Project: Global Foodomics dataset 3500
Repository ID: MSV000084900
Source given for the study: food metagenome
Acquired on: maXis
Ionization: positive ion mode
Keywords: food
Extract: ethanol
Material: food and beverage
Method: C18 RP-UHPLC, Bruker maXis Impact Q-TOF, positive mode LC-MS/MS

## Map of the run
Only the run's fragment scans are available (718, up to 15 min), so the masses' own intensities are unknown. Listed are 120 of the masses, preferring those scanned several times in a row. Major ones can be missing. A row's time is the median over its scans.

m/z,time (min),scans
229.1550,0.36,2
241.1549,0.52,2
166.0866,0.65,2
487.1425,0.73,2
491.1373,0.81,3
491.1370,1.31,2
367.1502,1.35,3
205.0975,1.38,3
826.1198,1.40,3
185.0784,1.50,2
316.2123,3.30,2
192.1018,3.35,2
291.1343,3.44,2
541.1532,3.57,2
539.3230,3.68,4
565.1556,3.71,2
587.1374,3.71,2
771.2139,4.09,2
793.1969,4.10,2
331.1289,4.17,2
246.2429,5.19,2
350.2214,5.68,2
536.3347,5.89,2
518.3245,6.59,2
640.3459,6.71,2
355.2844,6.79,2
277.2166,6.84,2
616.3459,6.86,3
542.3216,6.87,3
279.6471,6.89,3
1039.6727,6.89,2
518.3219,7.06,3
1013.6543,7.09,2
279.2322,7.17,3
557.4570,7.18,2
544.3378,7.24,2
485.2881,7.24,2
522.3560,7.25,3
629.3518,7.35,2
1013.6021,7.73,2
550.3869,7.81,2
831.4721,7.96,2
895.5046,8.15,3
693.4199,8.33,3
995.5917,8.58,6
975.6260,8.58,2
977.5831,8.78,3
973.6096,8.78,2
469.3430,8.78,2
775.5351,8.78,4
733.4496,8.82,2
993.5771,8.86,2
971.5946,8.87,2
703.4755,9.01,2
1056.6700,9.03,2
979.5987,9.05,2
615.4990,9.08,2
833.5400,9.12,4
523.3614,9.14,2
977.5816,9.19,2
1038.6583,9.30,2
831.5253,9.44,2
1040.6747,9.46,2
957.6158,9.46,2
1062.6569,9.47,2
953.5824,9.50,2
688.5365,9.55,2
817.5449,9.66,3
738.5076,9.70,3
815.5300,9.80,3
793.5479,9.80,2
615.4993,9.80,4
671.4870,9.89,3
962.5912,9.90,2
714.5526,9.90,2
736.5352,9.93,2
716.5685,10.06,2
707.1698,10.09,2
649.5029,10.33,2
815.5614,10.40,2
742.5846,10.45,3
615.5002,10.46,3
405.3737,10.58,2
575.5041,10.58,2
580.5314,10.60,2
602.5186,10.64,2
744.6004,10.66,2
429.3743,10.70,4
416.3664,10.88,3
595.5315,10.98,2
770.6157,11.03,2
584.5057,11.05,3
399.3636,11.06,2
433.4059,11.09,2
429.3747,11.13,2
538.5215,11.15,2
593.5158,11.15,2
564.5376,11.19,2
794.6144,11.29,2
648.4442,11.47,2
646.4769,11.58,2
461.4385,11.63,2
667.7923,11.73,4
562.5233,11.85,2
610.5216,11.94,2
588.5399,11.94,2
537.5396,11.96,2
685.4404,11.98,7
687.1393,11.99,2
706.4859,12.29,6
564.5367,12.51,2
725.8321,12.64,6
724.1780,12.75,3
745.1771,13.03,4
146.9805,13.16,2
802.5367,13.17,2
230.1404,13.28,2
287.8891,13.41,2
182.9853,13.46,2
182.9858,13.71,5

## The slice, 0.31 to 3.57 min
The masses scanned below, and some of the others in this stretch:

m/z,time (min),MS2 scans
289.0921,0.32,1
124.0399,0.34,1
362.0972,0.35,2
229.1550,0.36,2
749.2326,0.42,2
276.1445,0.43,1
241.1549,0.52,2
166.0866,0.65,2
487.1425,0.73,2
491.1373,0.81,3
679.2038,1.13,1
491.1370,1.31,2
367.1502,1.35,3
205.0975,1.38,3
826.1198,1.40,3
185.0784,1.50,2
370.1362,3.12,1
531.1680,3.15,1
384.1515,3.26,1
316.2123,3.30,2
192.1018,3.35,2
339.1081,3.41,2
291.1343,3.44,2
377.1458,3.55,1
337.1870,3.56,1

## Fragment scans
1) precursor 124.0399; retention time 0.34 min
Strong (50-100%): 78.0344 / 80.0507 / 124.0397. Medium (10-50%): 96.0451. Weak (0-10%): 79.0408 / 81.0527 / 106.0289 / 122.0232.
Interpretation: Neutral formula C6H5NO2 ([M+H]+); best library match nicotinic acid, SMILES O=C(O)c1cccnc1.
Peaks: m/z 78.0344 C5H4N+ (CH2O2 lost); m/z 80.0507 C5H6N+ (CO2 lost); m/z 96.0451 C5H6NO+ (CO lost); m/z 106.0289 C6H4NO+ (H2O lost); m/z 124.0397 C6H6NO2+ precursor

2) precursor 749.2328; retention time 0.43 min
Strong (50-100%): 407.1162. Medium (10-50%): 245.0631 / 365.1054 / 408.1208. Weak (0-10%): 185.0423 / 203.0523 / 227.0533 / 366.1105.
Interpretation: Tentative formulas, best first: C39H38N2NaO12+ 0.26.

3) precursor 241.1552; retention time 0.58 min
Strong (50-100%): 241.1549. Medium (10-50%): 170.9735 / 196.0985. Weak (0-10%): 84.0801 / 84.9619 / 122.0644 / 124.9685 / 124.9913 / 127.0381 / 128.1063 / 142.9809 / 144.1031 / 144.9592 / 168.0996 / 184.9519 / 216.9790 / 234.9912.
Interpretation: Composition C12H21N2O3+; not identified further. A better scan would help confirm this.

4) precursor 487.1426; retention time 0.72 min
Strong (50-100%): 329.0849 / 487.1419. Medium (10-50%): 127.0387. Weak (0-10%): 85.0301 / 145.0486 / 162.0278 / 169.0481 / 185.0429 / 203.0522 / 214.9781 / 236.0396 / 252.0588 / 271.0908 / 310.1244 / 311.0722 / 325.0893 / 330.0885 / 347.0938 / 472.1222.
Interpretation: Tentative composition C19H28NaO13+. Confidence 0.64.
Peaks: m/z 127.0387 C6H7O3+; m/z 145.0486 C4H10NaO4+; m/z 169.0481 C6H10NaO4+; m/z 185.0429 C6H10NaO5+; m/z 325.0893 C13H18NaO8+ (C6H10O5 lost); m/z 329.0849 C12H18NaO9+ (C7H10O4 lost); m/z 487.1419 C19H28NaO13+ precursor

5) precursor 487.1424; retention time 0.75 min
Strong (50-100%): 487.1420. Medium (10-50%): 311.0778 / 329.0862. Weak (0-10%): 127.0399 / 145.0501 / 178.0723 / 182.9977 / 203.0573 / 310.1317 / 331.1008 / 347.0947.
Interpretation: Tentative composition C19H28NaO13+. Confidence 0.64.
Peaks: m/z 127.0399 C6H7O3+; m/z 145.0501 C6H9O4+; m/z 311.0778 C14H15O8+; m/z 329.0862 C12H18NaO9+ (C7H10O4 lost); m/z 331.1008 C12H20NaO9+ (C7H8O4 lost); m/z 487.1420 C19H28NaO13+ precursor

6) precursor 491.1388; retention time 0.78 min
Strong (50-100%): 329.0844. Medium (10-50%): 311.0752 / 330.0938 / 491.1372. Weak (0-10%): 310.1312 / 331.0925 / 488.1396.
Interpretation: Tentative composition C18H28NaO14+. Confidence 0.53.
Chance of each structure for C18H28O14 [M+Na]+: 7% CC(=O)C1(OC2(CO)OC(CO)C(O)C2O)OC(CO)C(O)C(O)(C(C)=O)C1(O)C(C)=O; 4% CC(=O)OCC1(OC2OC(CO)C(O)C(O)C2O)OC(CO)C(OC(C)=O)C1OC(C)=O; 89% other
Peaks: m/z 311.0752 C12H16NaO8+ (C6H12O6 lost); m/z 329.0844 C12H18NaO9+ (C6H10O5 lost); m/z 491.1372 C18H28NaO14+ precursor

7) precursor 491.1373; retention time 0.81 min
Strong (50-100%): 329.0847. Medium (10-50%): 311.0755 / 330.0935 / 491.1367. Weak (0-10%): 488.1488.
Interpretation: Tentative composition C18H28NaO14+. Confidence 0.53.
Chance of each structure for C18H28O14 [M+Na]+: 7% CC(=O)C1(OC2(CO)OC(CO)C(O)C2O)OC(CO)C(O)C(O)(C(C)=O)C1(O)C(C)=O; 4% CC(=O)OCC1(OC2OC(CO)C(O)C(O)C2O)OC(CO)C(OC(C)=O)C1OC(C)=O; 89% other
Peaks: m/z 311.0755 C12H16NaO8+ (C6H12O6 lost); m/z 329.0847 C12H18NaO9+ (C6H10O5 lost); m/z 491.1367 C18H28NaO14+ precursor

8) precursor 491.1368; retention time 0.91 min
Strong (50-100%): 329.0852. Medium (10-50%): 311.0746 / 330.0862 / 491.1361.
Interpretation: Tentative composition C18H28NaO14+. Confidence 0.53.
Chance of each structure for C18H28O14 [M+Na]+: 7% CC(=O)C1(OC2(CO)OC(CO)C(O)C2O)OC(CO)C(O)C(O)(C(C)=O)C1(O)C(C)=O; 4% CC(=O)OCC1(OC2OC(CO)C(O)C(O)C2O)OC(CO)C(OC(C)=O)C1OC(C)=O; 89% other
Peaks: m/z 311.0746 C12H16NaO8+ (C6H12O6 lost); m/z 329.0852 C12H18NaO9+ (C6H10O5 lost); m/z 491.1361 C18H28NaO14+ precursor

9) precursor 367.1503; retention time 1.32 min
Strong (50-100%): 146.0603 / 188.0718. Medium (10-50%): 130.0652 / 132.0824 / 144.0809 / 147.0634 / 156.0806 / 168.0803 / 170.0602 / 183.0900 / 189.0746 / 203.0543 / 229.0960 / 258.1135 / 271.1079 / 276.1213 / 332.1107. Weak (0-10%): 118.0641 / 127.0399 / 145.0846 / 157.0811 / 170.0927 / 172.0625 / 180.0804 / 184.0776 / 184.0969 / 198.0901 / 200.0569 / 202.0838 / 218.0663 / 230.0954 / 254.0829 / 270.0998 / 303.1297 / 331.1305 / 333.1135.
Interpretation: [M+H]+ of C17H22N2O7, probably 1-beta-D-Glucopyranosyl-L-tryptophan, NC(Cc1cn(C2OC(CO)C(O)C(O)C2O)c2ccccc12)C(=O)O. Confidence 0.70.
Chance of each structure for C17H22N2O7 [M+H]+: 70% 1-beta-D-Glucopyranosyl-L-tryptophan, NC(Cc1cn(C2OC(CO)C(O)C(O)C2O)c2ccccc12)C(=O)O; 9% Tryptophan 2-C-mannoside, NC(Cc1c(C2OC(CO)C(O)C(O)C2O)[nH]c2ccccc12)C(=O)O; 21% other
Peaks: m/z 127.0399 C6H7O3+; m/z 130.0652 C9H8N+ indolylmethyl (quinolinium); m/z 144.0809 C10H10N+; m/z 146.0603 C9H8NO+; m/z 156.0806 C11H10N+; m/z 170.0602 C11H8NO+ (C6H15NO6 lost); m/z 183.0900 C9H13NO3+•; m/z 184.0969 C9H14NO3+ (C8H9NO4 lost); m/z 188.0718 C11H10NO2+ (C6H13NO5 lost); m/z 200.0569 C8H10NO5+ (C9H13NO2 lost); m/z 218.0663 C8H12NO6+ (C9H11NO lost); m/z 229.0960 C10H15NO5+•; m/z 254.0829 C15H12NO3+; m/z 258.1135 C15H16NO3+ (C2H7NO4 lost); m/z 271.1079 C15H15N2O3+; m/z 331.1305 C17H19N2O5+ (2 H2O lost)

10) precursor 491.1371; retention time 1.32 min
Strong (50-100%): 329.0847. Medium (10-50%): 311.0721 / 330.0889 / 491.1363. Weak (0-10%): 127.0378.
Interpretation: Tentative composition C18H28NaO14+. Confidence 0.53.
Chance of each structure for C18H28O14 [M+Na]+: 7% CC(=O)C1(OC2(CO)OC(CO)C(O)C2O)OC(CO)C(O)C(O)(C(C)=O)C1(O)C(C)=O; 4% CC(=O)OCC1(OC2OC(CO)C(O)C(O)C2O)OC(CO)C(OC(C)=O)C1OC(C)=O; 89% other
Peaks: m/z 127.0378 C4H8NaO3+; m/z 329.0847 C12H18NaO9+ (C6H10O5 lost); m/z 491.1363 C18H28NaO14+ precursor

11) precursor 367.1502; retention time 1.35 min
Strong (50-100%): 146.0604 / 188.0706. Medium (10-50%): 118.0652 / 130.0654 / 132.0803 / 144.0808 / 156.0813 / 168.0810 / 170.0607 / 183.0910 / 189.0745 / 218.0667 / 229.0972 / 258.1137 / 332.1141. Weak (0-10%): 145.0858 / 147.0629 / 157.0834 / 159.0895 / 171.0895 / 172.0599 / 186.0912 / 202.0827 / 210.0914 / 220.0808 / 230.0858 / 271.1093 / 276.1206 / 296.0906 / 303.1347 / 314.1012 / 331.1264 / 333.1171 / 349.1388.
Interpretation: Tentative: 1-beta-D-Glucopyranosyl-L-tryptophan (C17H22N2O7, [M+H]+), NC(Cc1cn(C2OC(CO)C(O)C(O)C2O)c2ccccc12)C(=O)O, or a close isomer.
Peaks: m/z 118.0652 C8H8N+; m/z 130.0654 C9H8N+; m/z 144.0808 C10H10N+; m/z 146.0604 C9H8NO+; m/z 156.0813 C11H10N+; m/z 168.0810 C12H10N+ (C5H13NO7 lost); m/z 170.0607 C11H8NO+ (C6H15NO6 lost); m/z 186.0912 C12H12NO+ (C5H11NO6 lost); m/z 188.0706 C11H10NO2+ (C6H13NO5 lost); m/z 210.0914 C14H12NO+; m/z 218.0667 C8H12NO6+ (C9H11NO lost); m/z 229.0972 C13H13N2O2+ (C4H10O5 lost); m/z 258.1137 C15H16NO3+ (C2H7NO4 lost); m/z 303.1347 C16H19N2O4+ (CH2O2 + H2O lost); m/z 332.1141 C17H18NO6+ (H2O + NH3 lost)

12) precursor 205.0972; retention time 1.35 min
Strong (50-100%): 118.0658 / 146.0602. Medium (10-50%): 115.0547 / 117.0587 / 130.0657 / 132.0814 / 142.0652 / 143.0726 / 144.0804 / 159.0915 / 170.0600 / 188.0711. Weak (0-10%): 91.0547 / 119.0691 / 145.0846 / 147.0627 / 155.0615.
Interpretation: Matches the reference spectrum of Tryptophan. Formula C11H12N2O2, ion [M+H]+, structure NC(Cc1c[nH]c2ccccc12)C(=O)O.
Peaks: m/z 91.0547 C7H7+ (C4H6N2O2 lost); m/z 115.0547 C9H7+ (C2H6N2O2 lost); m/z 117.0587 C8H7N+•; m/z 118.0658 C8H8N+ (piece *c1c[nH]c2ccccc12); m/z 130.0657 C9H8N+ indolylmethyl (quinolinium); m/z 132.0814 C9H10N+ (piece *Cc1c[nH]c2ccccc12); m/z 142.0652 C10H8N+ (CH5NO2 lost); m/z 143.0726 C10H9N+•; m/z 144.0804 C10H10N+ (CH3NO2 lost); m/z 146.0602 C9H8NO+ (C2H5NO lost); m/z 159.0915 C10H11N2+ tryptophan immonium; m/z 170.0600 C11H8NO+ (H2O + NH3 lost); m/z 188.0711 C11H10NO2+ (NH3 lost)

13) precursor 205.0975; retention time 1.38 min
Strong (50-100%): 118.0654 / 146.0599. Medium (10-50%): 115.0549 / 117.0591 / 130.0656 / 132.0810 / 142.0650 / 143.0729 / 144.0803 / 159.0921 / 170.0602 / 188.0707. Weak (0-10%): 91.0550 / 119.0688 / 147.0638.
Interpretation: Level 2: Tryptophan | C11H12N2O2 | [M+H]+ | NC(Cc1c[nH]c2ccccc12)C(=O)O.
Peaks: m/z 91.0550 C7H7+ (C4H6N2O2 lost); m/z 115.0549 C9H7+ (C2H6N2O2 lost); m/z 118.0654 C8H8N+ (piece *c1c[nH]c2ccccc12); m/z 130.0656 C9H8N+ indolylmethyl (quinolinium); m/z 132.0810 C9H10N+ (piece *Cc1c[nH]c2ccccc12); m/z 142.0650 C10H8N+ (CH5NO2 lost); m/z 143.0729 C10H9N+•; m/z 146.0599 C9H8NO+ (C2H5NO lost); m/z 159.0921 C10H11N2+ tryptophan immonium; m/z 170.0602 C11H8NO+ (H2O + NH3 lost); m/z 188.0707 C11H10NO2+ (NH3 lost)

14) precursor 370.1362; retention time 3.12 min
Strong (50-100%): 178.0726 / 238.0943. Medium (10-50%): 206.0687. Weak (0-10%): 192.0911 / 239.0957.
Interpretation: Likely formula C14H19N5O7 ([M+H]+, ion C14H20N5O7+). Confidence 0.99.
Chance of each structure for C14H19N5O7 [M+H]+: 14% N2-(1-Methoxycarbonylethyl)guanosine, COC(=O)C(C)Nc1nc2c(ncn2C2OC(CO)C(O)C2O)c(=O)[nH]1; 86% other
Peaks: m/z 206.0687 C8H8N5O2+ (C6H12O5 lost); m/z 238.0943 C9H12N5O3+ (C5H8O4 lost)

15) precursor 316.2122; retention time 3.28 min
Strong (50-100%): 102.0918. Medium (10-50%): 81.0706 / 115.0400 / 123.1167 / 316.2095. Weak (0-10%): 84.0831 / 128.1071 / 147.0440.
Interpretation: Likely formula C16H29NO5 ([M+H]+, ion C16H30NO5+). Confidence 0.90.
Chance of each structure for C16H29NO5 [M+H]+: 11% COC(=O)CCC(=O)OCCN1C(C)(C)CC(O)CC1(C)C; 3% CC1(C)CC(OC(=O)CCCC(=O)O)CC(C)(C)N1CCO (in silico); 3% COC(=O)CCC(=O)OC1CC(C)(C)N(CCO)C(C)(C)C1 (in silico); 83% other
Peaks: m/z 81.0706 C6H9+; m/z 102.0918 C5H12NO+; m/z 115.0400 C5H7O3+; m/z 123.1167 C9H15+ (C7H15NO5 lost); m/z 128.1071 C7H14NO+ (C9H16O4 lost); m/z 147.0440 C9H7O2+; m/z 316.2095 C16H30NO5+ precursor

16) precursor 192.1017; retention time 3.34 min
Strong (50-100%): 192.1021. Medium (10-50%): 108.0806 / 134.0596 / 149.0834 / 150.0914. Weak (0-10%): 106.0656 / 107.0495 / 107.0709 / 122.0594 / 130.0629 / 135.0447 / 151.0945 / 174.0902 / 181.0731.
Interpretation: Composition C11H14NO2+; not identified further. Confidence 1.00.
Peaks: m/z 106.0656 C7H8N+ (C4H6O2 lost); m/z 107.0495 C7H7O+ (C4H7NO lost); m/z 108.0806 C7H10N+ (C4H4O2 lost); m/z 134.0596 C8H8NO+ (C3H6O lost); m/z 135.0447 C8H7O2+ (C3H7N lost); m/z 149.0834 C9H11NO+•; m/z 150.0914 C9H12NO+ (C2H2O lost); m/z 192.1021 C11H14NO2+ precursor

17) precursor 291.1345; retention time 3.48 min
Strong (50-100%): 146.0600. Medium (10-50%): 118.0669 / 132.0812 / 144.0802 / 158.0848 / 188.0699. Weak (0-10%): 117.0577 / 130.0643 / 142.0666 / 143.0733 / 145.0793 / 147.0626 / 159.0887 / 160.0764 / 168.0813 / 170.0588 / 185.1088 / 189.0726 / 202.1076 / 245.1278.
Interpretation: Likely formula C15H18N2O4 ([M+H]+, ion C15H19N2O4+). Confidence 0.96.
Chance of each structure for C15H18N2O4 [M+H]+: 18% CC(CC(=O)O)NC(Cc1c[nH]c2ccccc12)C(=O)O; 9% COC(=O)C(C)NC(Cc1c[nH]c2ccccc12)C(=O)O (in silico); 73% other
Peaks: m/z 132.0812 C9H10N+ (C6H9NO4 lost); m/z 142.0666 C10H8N+ (C5H11NO4 lost); m/z 146.0600 C9H8NO+ (C6H11NO3 lost); m/z 158.0848 C10H10N2+•; m/z 160.0764 C10H10NO+ (C5H9NO3 lost); m/z 168.0813 C12H10N+ (C3H9NO4 lost); m/z 185.1088 C12H13N2+ (C3H6O4 lost); m/z 202.1076 C9H16NO4+ (C6H3N lost)

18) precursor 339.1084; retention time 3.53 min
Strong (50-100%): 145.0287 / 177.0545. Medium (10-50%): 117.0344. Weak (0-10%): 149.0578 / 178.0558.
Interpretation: Composition C16H19O8+; not identified further. Confidence 0.99.
Peaks: m/z 117.0344 C8H5O+; m/z 145.0287 C9H5O2+ (C7H14O6 lost); m/z 177.0545 C10H9O3+ (C6H10O5 lost)

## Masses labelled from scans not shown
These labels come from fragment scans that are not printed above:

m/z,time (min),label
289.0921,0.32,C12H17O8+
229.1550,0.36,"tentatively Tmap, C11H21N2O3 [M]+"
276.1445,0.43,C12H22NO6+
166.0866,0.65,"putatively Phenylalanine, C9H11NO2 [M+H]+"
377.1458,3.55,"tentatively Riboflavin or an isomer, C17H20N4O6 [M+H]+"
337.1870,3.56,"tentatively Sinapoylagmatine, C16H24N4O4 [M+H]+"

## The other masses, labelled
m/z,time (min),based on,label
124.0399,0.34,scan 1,"putatively nicotinic acid, C6H5NO2 [M+H]+"
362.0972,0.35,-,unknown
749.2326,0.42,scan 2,unknown
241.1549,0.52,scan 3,probably C12H21N2O3+
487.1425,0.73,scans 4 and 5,tentatively C19H28NaO13+
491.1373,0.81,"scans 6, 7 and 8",tentatively C18H28NaO14+
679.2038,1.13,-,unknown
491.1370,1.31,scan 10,tentatively C18H28NaO14+
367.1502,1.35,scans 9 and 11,"likely 1-beta-D-Glucopyranosyl-L-tryptophan, C17H22N2O7 [M+H]+"
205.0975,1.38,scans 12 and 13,"putatively Tryptophan, C11H12N2O2 [M+H]+"
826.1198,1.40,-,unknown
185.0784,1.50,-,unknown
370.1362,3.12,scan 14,probably C14H19N5O7 [M+H]+
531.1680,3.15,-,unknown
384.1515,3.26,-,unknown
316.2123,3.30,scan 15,probably C16H29NO5 [M+H]+
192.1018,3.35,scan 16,C11H14NO2+
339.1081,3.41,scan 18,C16H19O8+
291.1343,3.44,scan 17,probably C15H18N2O4 [M+H]+